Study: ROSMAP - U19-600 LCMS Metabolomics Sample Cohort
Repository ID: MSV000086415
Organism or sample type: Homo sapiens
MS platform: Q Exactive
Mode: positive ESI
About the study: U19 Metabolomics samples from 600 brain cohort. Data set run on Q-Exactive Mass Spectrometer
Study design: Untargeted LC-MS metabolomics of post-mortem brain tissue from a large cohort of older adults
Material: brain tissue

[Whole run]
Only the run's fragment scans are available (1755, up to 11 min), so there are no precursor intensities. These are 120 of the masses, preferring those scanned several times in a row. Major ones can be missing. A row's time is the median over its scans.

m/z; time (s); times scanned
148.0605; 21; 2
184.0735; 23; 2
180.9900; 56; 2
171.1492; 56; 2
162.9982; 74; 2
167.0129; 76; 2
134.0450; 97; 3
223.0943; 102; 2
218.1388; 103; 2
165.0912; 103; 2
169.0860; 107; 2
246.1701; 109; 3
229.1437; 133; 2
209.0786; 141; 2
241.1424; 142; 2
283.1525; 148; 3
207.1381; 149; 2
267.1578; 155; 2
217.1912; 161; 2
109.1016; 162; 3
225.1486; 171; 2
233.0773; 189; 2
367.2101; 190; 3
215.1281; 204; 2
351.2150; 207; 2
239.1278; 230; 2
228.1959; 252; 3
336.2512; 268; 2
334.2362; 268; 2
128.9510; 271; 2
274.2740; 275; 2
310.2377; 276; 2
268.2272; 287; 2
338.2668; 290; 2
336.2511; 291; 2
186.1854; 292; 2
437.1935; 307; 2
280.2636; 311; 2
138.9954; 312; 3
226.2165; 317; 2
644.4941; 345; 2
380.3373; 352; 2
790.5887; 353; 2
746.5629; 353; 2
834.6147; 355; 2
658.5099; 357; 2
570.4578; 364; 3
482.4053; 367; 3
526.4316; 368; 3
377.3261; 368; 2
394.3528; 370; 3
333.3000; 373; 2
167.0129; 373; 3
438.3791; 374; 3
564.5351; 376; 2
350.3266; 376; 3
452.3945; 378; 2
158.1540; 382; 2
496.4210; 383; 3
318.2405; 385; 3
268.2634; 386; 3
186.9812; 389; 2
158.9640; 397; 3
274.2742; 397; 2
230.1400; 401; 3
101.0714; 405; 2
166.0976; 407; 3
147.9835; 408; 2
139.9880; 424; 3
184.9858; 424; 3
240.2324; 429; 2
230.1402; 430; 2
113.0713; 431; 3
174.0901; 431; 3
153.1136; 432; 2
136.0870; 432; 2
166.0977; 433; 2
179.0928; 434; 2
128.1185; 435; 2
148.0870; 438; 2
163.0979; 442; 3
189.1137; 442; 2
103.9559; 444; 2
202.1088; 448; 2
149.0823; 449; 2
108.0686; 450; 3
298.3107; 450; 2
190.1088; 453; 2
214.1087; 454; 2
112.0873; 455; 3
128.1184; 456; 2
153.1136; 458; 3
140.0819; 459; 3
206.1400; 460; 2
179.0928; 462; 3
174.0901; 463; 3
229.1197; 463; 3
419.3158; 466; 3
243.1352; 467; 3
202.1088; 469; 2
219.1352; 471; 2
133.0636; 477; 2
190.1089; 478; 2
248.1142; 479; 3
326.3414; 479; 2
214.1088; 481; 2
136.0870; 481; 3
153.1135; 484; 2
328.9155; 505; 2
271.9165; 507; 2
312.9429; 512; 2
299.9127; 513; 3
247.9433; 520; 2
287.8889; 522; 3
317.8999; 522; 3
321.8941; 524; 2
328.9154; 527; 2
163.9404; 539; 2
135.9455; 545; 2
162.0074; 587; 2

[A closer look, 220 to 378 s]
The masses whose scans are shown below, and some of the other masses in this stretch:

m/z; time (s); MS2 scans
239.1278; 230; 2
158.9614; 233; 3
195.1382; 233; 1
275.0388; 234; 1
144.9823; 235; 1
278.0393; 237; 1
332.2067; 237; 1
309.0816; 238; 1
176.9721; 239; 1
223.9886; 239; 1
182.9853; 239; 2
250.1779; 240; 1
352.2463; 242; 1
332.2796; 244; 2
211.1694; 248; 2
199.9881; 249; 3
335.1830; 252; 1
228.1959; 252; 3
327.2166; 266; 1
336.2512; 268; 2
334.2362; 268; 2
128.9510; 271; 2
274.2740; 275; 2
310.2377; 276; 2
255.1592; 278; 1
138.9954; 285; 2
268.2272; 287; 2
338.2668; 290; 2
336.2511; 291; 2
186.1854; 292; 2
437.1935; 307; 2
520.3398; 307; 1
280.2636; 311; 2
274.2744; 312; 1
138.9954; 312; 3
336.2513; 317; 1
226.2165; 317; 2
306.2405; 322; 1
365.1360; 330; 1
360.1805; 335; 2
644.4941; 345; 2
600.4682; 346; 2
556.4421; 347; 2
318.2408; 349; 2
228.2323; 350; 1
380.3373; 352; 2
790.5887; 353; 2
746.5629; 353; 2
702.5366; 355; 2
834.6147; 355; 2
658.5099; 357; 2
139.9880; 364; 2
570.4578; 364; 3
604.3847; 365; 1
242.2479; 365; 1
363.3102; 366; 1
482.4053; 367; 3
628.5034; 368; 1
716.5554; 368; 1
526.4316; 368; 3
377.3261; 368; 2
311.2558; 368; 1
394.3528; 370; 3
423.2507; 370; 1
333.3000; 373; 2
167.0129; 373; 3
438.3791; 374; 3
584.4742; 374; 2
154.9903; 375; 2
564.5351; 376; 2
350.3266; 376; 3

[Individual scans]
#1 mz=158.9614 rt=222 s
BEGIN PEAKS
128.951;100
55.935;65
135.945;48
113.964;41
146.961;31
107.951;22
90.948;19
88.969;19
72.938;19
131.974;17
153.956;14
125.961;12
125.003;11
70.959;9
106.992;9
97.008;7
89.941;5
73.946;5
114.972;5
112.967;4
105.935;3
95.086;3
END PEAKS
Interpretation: Reads as salt cluster ion.

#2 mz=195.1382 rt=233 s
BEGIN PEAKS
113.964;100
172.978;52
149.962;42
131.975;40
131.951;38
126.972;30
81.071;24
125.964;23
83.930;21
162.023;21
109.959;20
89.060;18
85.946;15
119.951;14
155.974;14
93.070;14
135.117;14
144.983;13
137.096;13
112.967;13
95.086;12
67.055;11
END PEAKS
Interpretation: Ion C12H19O2+, likely [M+H]+ of C12H18O2; structure open. Some main peaks are unassigned, so the spectrum may be mixed.

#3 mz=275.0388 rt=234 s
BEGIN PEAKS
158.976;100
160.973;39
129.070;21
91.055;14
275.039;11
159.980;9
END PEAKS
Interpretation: Tentative composition C16H13Cl2+.
Peaks:
91.055 = C7H7+
129.070 = C10H9+
158.976 = C7H5Cl2+
275.039 = C16H13Cl2+ (precursor)

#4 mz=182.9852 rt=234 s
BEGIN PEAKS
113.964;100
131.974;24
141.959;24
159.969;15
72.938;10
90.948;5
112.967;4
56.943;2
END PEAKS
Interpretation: Reads as inorganic or metal-containing ion.

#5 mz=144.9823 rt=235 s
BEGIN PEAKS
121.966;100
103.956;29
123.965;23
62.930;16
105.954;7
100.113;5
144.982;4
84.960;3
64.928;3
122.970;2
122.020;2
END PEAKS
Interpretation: Reads as inorganic or metal-containing ion.

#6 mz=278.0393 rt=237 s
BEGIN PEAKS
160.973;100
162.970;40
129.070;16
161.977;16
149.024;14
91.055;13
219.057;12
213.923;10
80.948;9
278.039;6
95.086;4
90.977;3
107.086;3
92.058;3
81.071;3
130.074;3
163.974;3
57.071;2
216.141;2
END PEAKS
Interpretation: Reads as inorganic or metal-containing ion. This scan alone may not settle the call.

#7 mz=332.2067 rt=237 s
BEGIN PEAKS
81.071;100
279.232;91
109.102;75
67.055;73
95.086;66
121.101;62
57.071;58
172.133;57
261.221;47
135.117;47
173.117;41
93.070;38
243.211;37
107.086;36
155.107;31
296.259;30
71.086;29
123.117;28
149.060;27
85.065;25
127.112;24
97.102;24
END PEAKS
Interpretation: Tentative composition C16H30NO6+. The call may need more than this one scan.
Peaks:
57.071 = C4H9+
67.055 = C5H7+
71.086 = C5H11+
81.071 = C6H9+
85.065 = C5H9O+
93.070 = C7H9+
95.086 = C7H11+
97.102 = C7H13+
107.086 = C8H11+
109.102 = C8H13+
121.101 = C9H13+
123.117 = C9H15+
127.112 = C8H15O+
135.117 = C10H15+
149.060 = C9H9O2+
155.107 = C9H15O2+
172.133 = C9H18NO2+
173.117 = C9H17O3+

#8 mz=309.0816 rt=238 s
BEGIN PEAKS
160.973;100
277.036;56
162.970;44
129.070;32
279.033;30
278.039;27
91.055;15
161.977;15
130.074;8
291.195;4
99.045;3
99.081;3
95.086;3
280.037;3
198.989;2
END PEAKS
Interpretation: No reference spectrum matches. No confident formula. Low-mass fragments fit 91.055 C7H7+.

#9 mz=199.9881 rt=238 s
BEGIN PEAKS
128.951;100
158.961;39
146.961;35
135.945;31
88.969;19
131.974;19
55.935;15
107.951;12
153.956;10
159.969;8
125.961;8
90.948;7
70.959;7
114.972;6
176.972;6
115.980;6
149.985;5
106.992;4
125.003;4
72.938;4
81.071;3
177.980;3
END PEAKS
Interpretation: Reads as inorganic or metal-containing ion.

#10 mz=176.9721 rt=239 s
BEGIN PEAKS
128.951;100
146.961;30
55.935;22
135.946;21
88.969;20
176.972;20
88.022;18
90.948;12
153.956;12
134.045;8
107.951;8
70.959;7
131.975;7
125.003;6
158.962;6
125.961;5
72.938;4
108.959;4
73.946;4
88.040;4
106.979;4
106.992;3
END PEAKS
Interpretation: Reads as inorganic or metal-containing ion.

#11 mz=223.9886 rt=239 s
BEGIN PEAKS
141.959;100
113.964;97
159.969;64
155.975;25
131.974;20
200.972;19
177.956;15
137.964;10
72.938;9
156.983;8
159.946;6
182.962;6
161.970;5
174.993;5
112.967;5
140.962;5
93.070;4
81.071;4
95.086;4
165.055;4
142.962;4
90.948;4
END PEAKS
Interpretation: Reads as inorganic or metal-containing ion.

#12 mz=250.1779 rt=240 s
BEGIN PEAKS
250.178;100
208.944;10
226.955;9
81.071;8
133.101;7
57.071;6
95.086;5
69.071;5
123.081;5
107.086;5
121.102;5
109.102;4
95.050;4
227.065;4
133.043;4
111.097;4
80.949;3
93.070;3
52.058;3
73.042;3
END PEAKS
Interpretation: Ion C13H25NNaO2+, likely [M+Na]+ of C13H25NO2; structure open. Another ion of the same compound would help confirm this.
Peaks:
57.071 = C4H9+
69.071 = C5H9+
81.071 = C6H9+
93.070 = C7H9+
95.050 = C6H7O+
95.086 = C7H11+
107.086 = C8H11+
109.102 = C8H13+
121.102 = C9H13+
123.081 = C8H11O+
133.101 = C10H13+
250.178 = C13H25NNaO2+ (precursor)

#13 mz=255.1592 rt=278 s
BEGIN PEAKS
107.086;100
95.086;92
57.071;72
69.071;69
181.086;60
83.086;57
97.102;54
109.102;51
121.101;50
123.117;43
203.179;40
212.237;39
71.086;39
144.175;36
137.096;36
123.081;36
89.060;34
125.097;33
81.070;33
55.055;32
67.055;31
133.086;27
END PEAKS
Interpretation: Tentative composition C14H23O4+.
Peaks:
55.055 = C4H7+
57.071 = C4H9+
67.055 = C5H7+
69.071 = C5H9+
71.086 = C5H11+
81.070 = C6H9+
83.086 = C6H11+
95.086 = C7H11+
97.102 = C7H13+
107.086 = C8H11+
109.102 = C8H13+
121.101 = C9H13+
123.081 = C8H11O+
123.117 = C9H15+
125.097 = C8H13O+
137.096 = C9H13O+
181.086 = C10H13O3+ (C4H10O lost)

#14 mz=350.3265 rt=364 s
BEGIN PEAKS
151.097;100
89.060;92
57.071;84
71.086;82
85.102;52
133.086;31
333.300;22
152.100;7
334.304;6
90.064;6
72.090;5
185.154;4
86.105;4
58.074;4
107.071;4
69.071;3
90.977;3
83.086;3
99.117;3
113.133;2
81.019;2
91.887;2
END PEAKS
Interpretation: [M+NH4]+ of C19H40O4; a weak lead is 2-[2-(2-tridecoxyethoxy)ethoxy]ethanol, CCCCCCCCCCCCCOCCOCCOCCO or something close to it. Class: Organooxygen compounds.
Peaks:
57.071 = C4H9+
71.086 = C5H11+
85.102 = C6H13+
151.097 = C6H15O4+
185.154 = C11H21O2+

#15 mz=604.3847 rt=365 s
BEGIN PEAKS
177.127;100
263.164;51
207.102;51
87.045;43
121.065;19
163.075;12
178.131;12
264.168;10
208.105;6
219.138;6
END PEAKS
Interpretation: Likely Cc1cc(CCC(=O)OCCOCCOCCOC(=O)CCc2cc(C)c(O)c(C(C)(C)C)c2)cc(C(C)(C)C)c1O (C34H50O8, [M+NH4]+). Class: Benzene and substituted derivatives.
Peaks:
87.045 = C4H7O2+
121.065 = C8H9O+
163.075 = C10H11O2+
177.127 = C12H17O+
207.102 = C12H15O3+
219.138 = C14H19O2+
263.164 = C16H23O3+
Ranked candidates for C34H50O8 [M+NH4]+:
Cc1cc(CCC(=O)OCCOCCOCCOC(=O)CCc2cc(C)c(O)c(C(C)(C)C)c2)cc(C(C)(C)C)c1O 0.85
none of these 0.15

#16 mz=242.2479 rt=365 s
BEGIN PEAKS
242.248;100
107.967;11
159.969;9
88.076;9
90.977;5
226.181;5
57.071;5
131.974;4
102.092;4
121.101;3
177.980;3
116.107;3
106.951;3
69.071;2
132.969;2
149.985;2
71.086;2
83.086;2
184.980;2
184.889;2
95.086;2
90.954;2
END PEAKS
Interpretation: Ion C15H32NO+, likely [M+H]+ of C15H31NO; structure open.

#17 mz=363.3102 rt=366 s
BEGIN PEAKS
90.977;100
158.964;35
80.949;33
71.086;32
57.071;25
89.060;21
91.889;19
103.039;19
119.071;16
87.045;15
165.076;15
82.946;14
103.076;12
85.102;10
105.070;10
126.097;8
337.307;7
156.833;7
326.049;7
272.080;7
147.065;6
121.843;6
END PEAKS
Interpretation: Tentative composition C20H43O5+. Some main peaks are unassigned, so the spectrum may be mixed.

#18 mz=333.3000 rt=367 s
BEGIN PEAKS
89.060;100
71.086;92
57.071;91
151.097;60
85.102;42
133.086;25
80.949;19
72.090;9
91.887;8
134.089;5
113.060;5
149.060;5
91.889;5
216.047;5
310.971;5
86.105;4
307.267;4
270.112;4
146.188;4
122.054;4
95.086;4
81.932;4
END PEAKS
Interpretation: Comes out with scan 14, and together they fit one molecule, C19H40O4, as [M+NH4]+ there and [M+H]+ here. [M+H]+ of C19H40O4; a weak lead is 2-[2-(2-tridecoxyethoxy)ethoxy]ethanol, CCCCCCCCCCCCCOCCOCCOCCO or something close to it. Class: Organooxygen compounds.
Peaks:
57.071 = C4H9+
71.086 = C5H11+
85.102 = C6H13+
113.060 = C6H9O2+
151.097 = C6H15O4+

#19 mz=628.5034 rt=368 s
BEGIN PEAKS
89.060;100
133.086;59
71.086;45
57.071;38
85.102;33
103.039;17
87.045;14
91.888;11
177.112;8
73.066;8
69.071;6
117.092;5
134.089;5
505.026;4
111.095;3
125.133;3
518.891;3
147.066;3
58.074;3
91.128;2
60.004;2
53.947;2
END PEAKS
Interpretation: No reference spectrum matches. No confident formula. Low-mass fragments fit 133.086 C6H13O3+, 103.039 C4H7O3+, 89.060 C4H9O2+, 87.045 C4H7O2+, 85.102 C6H13+.

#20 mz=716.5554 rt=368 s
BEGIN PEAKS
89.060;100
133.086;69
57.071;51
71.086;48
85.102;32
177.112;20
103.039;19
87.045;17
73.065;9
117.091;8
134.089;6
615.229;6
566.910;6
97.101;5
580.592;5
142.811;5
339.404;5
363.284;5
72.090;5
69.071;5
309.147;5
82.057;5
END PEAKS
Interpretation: [M+NH4]+ of C36H74O12; a weak lead is CCCCCCCCCCCCCCOCCOCCOCCOCCOCCOCCOCCOCCOCCOCCOCCO or something close to it. Class: Organooxygen compounds.
Peaks:
57.071 = C4H9+
69.071 = C5H9+
71.086 = C5H11+
73.065 = C4H9O+
85.102 = C6H13+
87.045 = C4H7O2+
89.060 = C4H9O2+
97.101 = C7H13+
103.039 = C4H7O3+
117.091 = C6H13O2+
133.086 = C6H13O3+
177.112 = C8H17O4+

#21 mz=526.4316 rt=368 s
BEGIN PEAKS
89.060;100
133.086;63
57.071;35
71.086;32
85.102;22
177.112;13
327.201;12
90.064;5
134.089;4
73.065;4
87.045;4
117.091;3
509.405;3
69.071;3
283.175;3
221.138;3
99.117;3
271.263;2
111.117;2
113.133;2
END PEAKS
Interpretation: [M+NH4]+ of C27H56O8; a weak lead is CCCCCCCCCCCCCOCCOCCOCCOCCOCCOCCOCCO or something close to it. Class: Organooxygen compounds.
Peaks:
57.071 = C4H9+
71.086 = C5H11+
73.065 = C4H9O+
85.102 = C6H13+
87.045 = C4H7O2+

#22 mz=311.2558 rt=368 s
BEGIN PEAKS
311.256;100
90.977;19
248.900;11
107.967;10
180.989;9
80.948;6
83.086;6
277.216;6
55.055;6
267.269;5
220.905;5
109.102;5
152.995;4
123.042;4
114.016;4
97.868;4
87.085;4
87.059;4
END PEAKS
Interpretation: Ion formula C17H36NaO3+; adduct and structure open. Another ion of the same compound would help confirm this.

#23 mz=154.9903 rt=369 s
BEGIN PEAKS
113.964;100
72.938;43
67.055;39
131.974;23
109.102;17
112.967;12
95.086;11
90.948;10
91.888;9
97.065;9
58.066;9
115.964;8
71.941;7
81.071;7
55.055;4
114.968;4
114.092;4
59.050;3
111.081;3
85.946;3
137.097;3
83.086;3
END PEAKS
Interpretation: Reads as iron adduct ion (FeC4H7N2O+).

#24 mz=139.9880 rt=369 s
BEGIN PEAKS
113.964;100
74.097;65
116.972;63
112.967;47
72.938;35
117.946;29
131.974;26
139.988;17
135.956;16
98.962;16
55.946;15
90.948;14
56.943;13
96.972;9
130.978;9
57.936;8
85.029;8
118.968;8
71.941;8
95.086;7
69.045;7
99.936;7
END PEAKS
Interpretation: Reads as inorganic or metal-containing ion.

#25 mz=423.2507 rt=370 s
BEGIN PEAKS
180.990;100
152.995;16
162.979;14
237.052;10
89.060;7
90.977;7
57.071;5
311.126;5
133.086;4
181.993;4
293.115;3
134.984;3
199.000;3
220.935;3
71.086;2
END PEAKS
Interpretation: Likely dibutyl 2-dibutoxyphosphorylbutanedioate, CCCCOC(=O)CC(C(=O)OCCCC)P(=O)(OCCCC)OCCCC (C20H39O7P, [M+H]+).
Peaks:
57.071 = C4H9+
89.060 = C4H9O2+
152.995 = C3H6O5P+
162.979 = C4H4O5P+
180.990 = C4H6O6P+
237.052 = C8H14O6P+
311.126 = C12H24O7P+
Ranked candidates for C20H39O7P [M+H]+:
dibutyl 2-dibutoxyphosphorylbutanedioate, CCCCOC(=O)CC(C(=O)OCCCC)P(=O)(OCCCC)OCCCC 0.74
none of these 0.26

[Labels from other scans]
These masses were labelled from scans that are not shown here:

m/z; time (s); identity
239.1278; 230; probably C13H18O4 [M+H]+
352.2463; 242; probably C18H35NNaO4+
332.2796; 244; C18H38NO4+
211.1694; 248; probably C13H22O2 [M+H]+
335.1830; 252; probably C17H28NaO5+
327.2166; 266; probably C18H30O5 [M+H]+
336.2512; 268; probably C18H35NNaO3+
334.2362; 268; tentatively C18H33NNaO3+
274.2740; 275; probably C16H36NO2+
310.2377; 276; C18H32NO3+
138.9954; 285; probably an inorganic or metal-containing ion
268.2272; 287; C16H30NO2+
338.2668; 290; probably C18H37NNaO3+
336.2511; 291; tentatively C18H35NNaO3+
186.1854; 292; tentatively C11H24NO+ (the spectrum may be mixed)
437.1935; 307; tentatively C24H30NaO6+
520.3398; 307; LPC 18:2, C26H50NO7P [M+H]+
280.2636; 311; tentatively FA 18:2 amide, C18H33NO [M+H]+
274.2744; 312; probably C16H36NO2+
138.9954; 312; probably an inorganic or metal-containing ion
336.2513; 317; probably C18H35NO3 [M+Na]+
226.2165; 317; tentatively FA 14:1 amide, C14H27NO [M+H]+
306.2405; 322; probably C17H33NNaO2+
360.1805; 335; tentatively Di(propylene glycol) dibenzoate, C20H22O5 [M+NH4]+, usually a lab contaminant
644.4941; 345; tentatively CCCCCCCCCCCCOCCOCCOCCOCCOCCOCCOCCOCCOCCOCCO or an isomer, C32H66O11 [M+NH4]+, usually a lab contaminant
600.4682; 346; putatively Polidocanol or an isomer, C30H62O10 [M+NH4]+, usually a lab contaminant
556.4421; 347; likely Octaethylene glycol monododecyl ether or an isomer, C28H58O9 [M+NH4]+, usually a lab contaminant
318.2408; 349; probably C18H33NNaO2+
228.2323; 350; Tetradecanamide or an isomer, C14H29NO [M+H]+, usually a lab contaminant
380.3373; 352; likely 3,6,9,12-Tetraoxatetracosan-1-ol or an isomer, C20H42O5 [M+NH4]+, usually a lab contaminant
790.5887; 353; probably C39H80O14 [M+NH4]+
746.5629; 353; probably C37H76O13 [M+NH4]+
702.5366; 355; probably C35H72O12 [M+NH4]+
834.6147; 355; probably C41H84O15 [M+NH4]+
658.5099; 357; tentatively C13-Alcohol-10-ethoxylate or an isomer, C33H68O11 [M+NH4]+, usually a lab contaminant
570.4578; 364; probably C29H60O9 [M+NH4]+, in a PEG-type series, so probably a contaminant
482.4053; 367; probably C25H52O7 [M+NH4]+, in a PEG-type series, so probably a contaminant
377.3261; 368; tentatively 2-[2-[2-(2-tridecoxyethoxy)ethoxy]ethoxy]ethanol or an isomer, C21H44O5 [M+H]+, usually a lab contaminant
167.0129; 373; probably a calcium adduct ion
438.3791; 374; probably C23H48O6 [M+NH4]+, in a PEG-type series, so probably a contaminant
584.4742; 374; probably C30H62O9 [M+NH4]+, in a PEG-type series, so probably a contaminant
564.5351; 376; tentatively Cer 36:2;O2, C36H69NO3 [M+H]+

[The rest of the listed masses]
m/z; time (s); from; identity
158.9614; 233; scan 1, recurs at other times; probably a salt cluster ion (perhaps background, or a peak's tail)
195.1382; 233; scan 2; probably C12H18O2 [M+H]+ (the spectrum may be mixed)
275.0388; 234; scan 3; tentatively C16H13Cl2+
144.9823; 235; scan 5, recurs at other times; probably an inorganic or metal-containing ion (perhaps background, or a peak's tail)
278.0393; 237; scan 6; probably an inorganic or metal-containing ion
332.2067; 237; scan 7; tentatively C16H30NO6+
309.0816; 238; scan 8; unassigned
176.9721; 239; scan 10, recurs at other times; probably an inorganic or metal-containing ion (perhaps background, or a peak's tail)
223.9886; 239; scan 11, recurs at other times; probably an inorganic or metal-containing ion (perhaps background, or a peak's tail)
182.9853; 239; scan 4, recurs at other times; probably an inorganic or metal-containing ion (perhaps background, or a peak's tail)
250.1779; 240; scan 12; probably C13H25NO2 [M+Na]+
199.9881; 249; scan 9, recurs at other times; probably an inorganic or metal-containing ion (perhaps background, or a peak's tail)
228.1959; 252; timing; probably [M+NH4]+ of the molecule that gives 211.1694 (C13H22O2)
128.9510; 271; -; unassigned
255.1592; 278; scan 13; tentatively C14H23O4+
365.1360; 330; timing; probably [M+Na]+ of the molecule that gives 360.1805 (tentatively Di(propylene glycol) dibenzoate), usually a lab contaminant
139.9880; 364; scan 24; probably an inorganic or metal-containing ion
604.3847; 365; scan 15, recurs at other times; likely Cc1cc(CCC(=O)OCCOCCOCCOC(=O)CCc2cc(C)c(O)c(C(C)(C)C)c2)cc(C(C)(C)C)c1O, C34H50O8 [M+NH4]+, usually a lab contaminant (perhaps background, or a peak's tail)
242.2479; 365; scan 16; probably C15H31NO [M+H]+
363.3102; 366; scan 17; tentatively C20H43O5+ (the spectrum may be mixed)
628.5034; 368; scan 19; unassigned
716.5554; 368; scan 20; tentatively CCCCCCCCCCCCCCOCCOCCOCCOCCOCCOCCOCCOCCOCCOCCOCCO or an isomer, C36H74O12 [M+NH4]+, usually a lab contaminant
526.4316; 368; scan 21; tentatively CCCCCCCCCCCCCOCCOCCOCCOCCOCCOCCOCCO or an isomer, C27H56O8 [M+NH4]+, usually a lab contaminant
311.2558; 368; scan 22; probably C17H36NaO3+
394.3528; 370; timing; probably [M+NH4]+ of the molecule that gives 377.3261 (C21H44O5), usually a lab contaminant
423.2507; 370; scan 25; likely dibutyl 2-dibutoxyphosphorylbutanedioate, C20H39O7P [M+H]+, usually a lab contaminant
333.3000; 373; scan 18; tentatively 2-[2-(2-tridecoxyethoxy)ethoxy]ethanol or an isomer, C19H40O4 [M+H]+, usually a lab contaminant
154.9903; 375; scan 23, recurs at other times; probably an iron adduct ion (perhaps background, or a peak's tail)
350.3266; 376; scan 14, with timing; probably [M+NH4]+ of the molecule that gives 333.3000 (tentatively 2-[2-(2-tridecoxyethoxy)ethoxy]ethanol or an isomer), usually a lab contaminant

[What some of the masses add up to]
- At 248 s, 2 masses probably come from one molecule, C13H22O2: 211.1694 [M+H]+ and 228.1959 [M+NH4]+.
- At 335 s, 2 masses probably come from one molecule, tentatively Di(propylene glycol) dibenzoate (C20H22O5), usually a lab contaminant: 360.1805 [M+NH4]+ and 365.1360 [M+Na]+.
- At 368 s, 2 masses probably come from one molecule, tentatively 2-[2-[2-(2-tridecoxyethoxy)ethoxy]ethoxy]ethanol or an isomer (C21H44O5), usually a lab contaminant: 377.3261 [M+H]+ and 394.3528 [M+NH4]+.
- At 373 s, 2 masses probably come from one molecule, tentatively 2-[2-(2-tridecoxyethoxy)ethoxy]ethanol or an isomer (C19H40O4), usually a lab contaminant: 333.3000 [M+H]+ and 350.3266 [M+NH4]+.